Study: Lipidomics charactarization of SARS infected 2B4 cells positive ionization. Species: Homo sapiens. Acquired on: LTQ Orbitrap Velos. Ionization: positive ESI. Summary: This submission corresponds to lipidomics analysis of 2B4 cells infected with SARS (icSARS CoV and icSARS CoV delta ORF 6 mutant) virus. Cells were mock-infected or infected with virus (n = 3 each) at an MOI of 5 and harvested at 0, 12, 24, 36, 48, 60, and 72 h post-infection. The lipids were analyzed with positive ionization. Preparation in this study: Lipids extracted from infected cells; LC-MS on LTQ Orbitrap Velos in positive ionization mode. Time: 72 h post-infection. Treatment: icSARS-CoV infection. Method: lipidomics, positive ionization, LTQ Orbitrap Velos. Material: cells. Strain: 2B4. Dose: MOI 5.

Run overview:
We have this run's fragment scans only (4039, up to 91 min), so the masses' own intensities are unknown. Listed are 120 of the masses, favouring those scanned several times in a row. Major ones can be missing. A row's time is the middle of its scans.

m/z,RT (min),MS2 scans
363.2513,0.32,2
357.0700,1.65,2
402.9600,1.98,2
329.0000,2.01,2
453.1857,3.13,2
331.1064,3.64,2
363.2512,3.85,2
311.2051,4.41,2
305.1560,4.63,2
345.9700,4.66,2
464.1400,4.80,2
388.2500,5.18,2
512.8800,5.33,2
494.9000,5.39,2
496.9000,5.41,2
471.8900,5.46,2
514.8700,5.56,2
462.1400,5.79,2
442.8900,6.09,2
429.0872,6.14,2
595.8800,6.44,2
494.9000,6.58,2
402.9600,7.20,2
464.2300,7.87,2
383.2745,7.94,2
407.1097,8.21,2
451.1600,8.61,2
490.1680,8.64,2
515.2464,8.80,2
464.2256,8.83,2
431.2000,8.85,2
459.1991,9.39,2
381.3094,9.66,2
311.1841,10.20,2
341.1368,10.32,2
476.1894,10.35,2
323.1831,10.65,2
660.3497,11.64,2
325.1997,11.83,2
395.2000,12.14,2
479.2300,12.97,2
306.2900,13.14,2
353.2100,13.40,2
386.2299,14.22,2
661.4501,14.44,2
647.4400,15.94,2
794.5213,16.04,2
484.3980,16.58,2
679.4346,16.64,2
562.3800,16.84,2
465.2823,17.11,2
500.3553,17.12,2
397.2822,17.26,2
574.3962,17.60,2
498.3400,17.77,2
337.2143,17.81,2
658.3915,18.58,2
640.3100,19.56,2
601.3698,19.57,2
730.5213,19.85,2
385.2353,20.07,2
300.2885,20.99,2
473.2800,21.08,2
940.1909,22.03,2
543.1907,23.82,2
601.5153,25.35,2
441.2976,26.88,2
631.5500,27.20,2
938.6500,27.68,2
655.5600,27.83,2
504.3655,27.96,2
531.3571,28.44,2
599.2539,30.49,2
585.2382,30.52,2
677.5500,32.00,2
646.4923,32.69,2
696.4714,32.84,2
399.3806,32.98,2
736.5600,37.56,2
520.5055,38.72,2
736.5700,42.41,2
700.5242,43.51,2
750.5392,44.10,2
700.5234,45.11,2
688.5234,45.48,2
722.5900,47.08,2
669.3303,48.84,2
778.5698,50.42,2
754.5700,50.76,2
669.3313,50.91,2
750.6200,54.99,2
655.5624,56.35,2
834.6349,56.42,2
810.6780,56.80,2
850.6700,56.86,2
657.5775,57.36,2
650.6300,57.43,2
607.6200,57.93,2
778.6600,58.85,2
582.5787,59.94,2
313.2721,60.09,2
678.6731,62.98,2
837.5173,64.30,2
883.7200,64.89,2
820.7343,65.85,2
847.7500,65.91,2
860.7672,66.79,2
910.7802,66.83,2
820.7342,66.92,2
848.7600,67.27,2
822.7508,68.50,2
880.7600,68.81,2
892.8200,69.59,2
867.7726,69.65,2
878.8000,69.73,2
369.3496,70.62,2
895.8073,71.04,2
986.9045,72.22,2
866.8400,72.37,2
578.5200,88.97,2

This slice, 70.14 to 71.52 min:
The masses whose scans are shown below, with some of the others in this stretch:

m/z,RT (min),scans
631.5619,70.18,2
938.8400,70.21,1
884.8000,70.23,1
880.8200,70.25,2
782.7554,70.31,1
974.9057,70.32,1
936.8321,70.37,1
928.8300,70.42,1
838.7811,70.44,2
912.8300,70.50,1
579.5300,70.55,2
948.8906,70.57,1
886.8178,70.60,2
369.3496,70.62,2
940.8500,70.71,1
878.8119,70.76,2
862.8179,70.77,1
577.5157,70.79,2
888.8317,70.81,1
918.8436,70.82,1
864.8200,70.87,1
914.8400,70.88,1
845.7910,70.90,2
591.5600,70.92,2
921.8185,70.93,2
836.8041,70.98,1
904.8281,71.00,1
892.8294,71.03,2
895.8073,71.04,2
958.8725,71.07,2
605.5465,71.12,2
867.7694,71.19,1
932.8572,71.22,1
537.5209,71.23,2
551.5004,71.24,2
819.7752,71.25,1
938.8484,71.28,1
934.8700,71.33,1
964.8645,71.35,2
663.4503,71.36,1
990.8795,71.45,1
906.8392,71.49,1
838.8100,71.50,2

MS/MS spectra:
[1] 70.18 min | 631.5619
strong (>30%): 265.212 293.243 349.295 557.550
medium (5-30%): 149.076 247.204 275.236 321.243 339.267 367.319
The ion is C41H75O4+. A better scan would help confirm this.

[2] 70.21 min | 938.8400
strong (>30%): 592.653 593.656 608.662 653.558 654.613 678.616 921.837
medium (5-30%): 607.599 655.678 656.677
Ion formula probably C61H110NO5+. What was isolated is the M+2 isotope of that ion.

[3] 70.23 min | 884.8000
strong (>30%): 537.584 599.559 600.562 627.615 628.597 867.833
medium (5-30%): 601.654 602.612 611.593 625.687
Ion formula probably C57H106NO5+. A better scan would help confirm this.
Annotated peaks:
611.593 C39H79O4+
599.559 C37H75O5+

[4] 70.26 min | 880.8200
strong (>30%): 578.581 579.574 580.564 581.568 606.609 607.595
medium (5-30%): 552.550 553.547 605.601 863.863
Ion formula probably C55H108NO6+. What was isolated is the M+2 isotope of that ion.

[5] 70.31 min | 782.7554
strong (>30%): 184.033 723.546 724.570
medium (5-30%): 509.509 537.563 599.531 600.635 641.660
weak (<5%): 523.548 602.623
Ion formula probably C49H100NO5+. A better scan would help confirm this. Much of the strong signal is not assigned to this ion.

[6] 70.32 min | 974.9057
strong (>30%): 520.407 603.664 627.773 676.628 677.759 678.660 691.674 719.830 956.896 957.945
Ion formula probably C62H120NO6+.

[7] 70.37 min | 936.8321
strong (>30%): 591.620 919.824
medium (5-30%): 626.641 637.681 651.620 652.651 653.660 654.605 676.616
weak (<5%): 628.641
Ion formula probably C61H110NO5+. A better scan would help confirm this.

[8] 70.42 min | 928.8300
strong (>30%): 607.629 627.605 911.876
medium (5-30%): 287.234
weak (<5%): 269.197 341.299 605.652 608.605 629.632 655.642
Ion formula probably C59H110NO6+. A better scan would help confirm this.

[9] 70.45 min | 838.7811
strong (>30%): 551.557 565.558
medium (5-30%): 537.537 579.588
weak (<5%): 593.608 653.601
The ion is C52H104NO6+. A better scan would help confirm this.

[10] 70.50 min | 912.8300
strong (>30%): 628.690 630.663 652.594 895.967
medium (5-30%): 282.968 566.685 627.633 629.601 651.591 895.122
Ion formula probably C59H110NO5+. A better scan would help confirm this.

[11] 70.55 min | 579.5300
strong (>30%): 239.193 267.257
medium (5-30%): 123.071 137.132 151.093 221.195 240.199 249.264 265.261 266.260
The ion is C37H71O4+. A better scan would help confirm this.

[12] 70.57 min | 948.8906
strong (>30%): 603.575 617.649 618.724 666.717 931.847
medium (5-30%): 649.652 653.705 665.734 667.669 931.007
Ion formula probably C60H118NO6+.

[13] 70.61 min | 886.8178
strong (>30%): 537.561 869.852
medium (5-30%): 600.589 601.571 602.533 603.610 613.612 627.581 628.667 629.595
Ion formula probably C57H108NO5+. A better scan would help confirm this.

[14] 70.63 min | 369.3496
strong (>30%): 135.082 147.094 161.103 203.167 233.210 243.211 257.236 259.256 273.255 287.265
Ion formula probably C27H45+. Much of the strong signal is not assigned to this ion.

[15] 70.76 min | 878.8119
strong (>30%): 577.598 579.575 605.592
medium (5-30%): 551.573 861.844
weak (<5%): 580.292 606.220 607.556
The ion is C55H108NO6+. A better scan would help confirm this.

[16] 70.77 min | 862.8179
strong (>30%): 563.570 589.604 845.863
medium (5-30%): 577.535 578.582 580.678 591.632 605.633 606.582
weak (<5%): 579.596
Ion formula probably C55H108NO5+. A better scan would help confirm this. Much of the strong signal is not assigned to this ion.

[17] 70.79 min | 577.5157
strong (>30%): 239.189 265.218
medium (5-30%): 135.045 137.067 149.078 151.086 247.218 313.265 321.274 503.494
Ion formula probably C37H69O4+. A better scan would help confirm this.

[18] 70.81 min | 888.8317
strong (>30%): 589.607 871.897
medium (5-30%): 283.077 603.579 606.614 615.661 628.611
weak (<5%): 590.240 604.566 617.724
The ion is C57H110NO5+. A better scan would help confirm this. Much of the strong signal is not assigned to this ion.

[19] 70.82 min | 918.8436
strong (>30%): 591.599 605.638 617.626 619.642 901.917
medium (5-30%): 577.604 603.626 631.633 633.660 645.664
Ion formula probably C58H112NO6+.

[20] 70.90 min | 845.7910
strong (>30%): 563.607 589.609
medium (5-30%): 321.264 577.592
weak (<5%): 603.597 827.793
Ion formula probably C55H105O5+. This ion alone may not settle the call.

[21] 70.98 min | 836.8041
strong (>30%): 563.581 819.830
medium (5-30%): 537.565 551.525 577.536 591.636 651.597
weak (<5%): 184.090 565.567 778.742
Ion formula probably C53H106NO5+.

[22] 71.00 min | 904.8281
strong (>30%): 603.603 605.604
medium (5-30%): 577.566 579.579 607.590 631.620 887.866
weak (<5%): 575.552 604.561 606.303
Ion formula probably C57H110NO6+. A better scan would help confirm this.

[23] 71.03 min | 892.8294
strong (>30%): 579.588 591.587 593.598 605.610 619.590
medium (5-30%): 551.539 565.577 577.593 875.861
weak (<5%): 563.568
Ion formula probably C56H110NO6+. A better scan would help confirm this.

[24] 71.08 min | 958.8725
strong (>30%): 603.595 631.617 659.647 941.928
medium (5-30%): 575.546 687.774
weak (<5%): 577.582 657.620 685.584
Ion formula probably C61H116NO6+. A better scan would help confirm this.

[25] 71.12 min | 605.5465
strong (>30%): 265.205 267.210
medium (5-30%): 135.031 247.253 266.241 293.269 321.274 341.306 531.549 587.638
The ion is C39H73O4+. A better scan would help confirm this.

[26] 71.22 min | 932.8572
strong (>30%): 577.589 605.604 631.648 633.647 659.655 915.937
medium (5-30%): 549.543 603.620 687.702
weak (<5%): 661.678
The ion is C59H114NO6+. A better scan would help confirm this.

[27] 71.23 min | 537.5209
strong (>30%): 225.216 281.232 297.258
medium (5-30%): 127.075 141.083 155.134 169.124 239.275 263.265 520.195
By mass alone: 127.075 C7H11O2+. No formula scored well. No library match.

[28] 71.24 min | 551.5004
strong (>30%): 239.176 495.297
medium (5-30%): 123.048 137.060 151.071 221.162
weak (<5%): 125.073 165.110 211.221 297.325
The ion is C35H67O4+. A better scan would help confirm this.

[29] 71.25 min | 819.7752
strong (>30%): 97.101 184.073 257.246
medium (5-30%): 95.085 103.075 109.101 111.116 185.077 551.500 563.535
By mass alone: 111.116 C8H15+, 109.101 C8H13+, 103.075 C5H11O2+, 97.101 C7H13+, 95.085 C7H11+. No formula scored well. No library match.

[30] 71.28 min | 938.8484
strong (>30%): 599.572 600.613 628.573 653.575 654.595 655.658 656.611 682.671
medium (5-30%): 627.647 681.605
Ion formula probably C61H112NO5+. This ion alone may not settle the call.

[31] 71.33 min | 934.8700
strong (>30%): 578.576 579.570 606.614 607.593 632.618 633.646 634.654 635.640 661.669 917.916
The ion is C59H116NO6+. A better scan would help confirm this.

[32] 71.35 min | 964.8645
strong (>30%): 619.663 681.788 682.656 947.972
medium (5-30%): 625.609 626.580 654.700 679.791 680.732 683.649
Ion formula probably C63H114NO5+. This ion alone may not settle the call.

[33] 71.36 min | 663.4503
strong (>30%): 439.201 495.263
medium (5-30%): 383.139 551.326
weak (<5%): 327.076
Likely Tris(2,4-di-tert-butylphenyl)phosphate, CC(C)(C)c1ccc(OP(=O)(Oc2ccc(C(C)(C)C)cc2C(C)(C)C)Oc2ccc(C(C)(C)C)cc2C(C)(C)C)c(C(C)(C)C)c1 or a close isomer (C42H63O4P, [M+H]+). Likely class: Organic phosphoric acids and derivatives.
Annotated peaks:
551.326 C34H48O4P+
495.263 C30H40O4P+
439.201 C26H32O4P+
383.139 C22H24O4P+
Chance of each structure for C42H63O4P [M+H]+:
0.43 Tris(2,4-di-tert-butylphenyl)phosphate, CC(C)(C)c1ccc(OP(=O)(Oc2ccc(C(C)(C)C)cc2C(C)(C)C)Oc2ccc(C(C)(C)C)cc2C(C)(C)C)c(C(C)(C)C)c1
0.03 tris(3,5-ditert-butylphenyl) phosphate, CC(C)(C)c1cc(OP(=O)(Oc2cc(C(C)(C)C)cc(C(C)(C)C)c2)Oc2cc(C(C)(C)C)cc(C(C)(C)C)c2)cc(C(C)(C)C)c1
0.54 none of these

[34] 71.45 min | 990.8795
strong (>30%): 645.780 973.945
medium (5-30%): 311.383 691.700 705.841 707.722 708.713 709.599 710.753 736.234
Ion formula probably C65H116NO5+. This ion alone may not settle the call.

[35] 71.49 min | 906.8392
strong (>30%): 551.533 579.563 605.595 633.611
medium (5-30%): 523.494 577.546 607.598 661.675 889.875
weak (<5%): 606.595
Ion formula probably C57H112NO6+. A better scan would help confirm this.

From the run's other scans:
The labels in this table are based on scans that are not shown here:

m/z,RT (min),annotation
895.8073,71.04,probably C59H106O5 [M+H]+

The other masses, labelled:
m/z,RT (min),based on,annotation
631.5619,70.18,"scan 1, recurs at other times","probably C41H75O4+ (perhaps background, or a peak's tail)"
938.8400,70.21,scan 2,perhaps an isotope peak of C61H110NO5+
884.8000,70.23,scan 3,tentatively C57H106NO5+
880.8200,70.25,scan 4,perhaps an isotope peak of C55H108NO6+
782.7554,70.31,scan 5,tentatively C49H100NO5+ (the spectrum may be mixed)
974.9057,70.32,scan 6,tentatively C62H120NO6+
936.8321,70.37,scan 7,tentatively C61H110NO5+
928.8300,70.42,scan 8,tentatively C59H110NO6+
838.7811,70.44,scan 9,probably C52H104NO6+
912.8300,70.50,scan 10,tentatively C59H110NO5+
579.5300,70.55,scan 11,probably C37H71O4+
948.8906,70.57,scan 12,tentatively C60H118NO6+
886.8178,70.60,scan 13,tentatively C57H108NO5+
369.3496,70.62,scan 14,tentatively C27H45+ (the spectrum may be mixed)
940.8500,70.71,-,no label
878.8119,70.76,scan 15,probably C55H108NO6+
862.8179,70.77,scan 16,tentatively C55H108NO5+ (the spectrum may be mixed)
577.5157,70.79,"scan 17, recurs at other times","tentatively C37H69O4+ (perhaps background, or a peak's tail)"
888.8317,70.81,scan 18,probably C57H110NO5+ (the spectrum may be mixed)
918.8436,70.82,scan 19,tentatively C58H112NO6+
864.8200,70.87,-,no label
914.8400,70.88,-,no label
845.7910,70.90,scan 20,tentatively C55H105O5+
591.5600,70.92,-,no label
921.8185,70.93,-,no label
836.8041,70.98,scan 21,tentatively C53H106NO5+
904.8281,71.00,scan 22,tentatively C57H110NO6+
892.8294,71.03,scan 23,tentatively C56H110NO6+
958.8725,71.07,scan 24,tentatively C61H116NO6+
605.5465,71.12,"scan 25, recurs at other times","probably C39H73O4+ (perhaps background, or a peak's tail)"
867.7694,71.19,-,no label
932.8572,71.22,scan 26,probably C59H114NO6+
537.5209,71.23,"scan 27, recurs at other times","no label (perhaps background, or a peak's tail)"
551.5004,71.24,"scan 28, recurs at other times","probably C35H67O4+ (perhaps background, or a peak's tail)"
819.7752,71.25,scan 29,no label
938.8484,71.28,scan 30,tentatively C61H112NO5+
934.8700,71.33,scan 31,probably C59H116NO6+
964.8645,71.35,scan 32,tentatively C63H114NO5+
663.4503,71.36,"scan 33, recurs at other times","likely Tris(2,4-di-tert-butylphenyl)phosphate or an isomer, C42H63O4P [M+H]+, usually a lab contaminant (perhaps background, or a peak's tail)"
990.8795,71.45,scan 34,tentatively C65H116NO5+
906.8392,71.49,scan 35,tentatively C57H112NO6+
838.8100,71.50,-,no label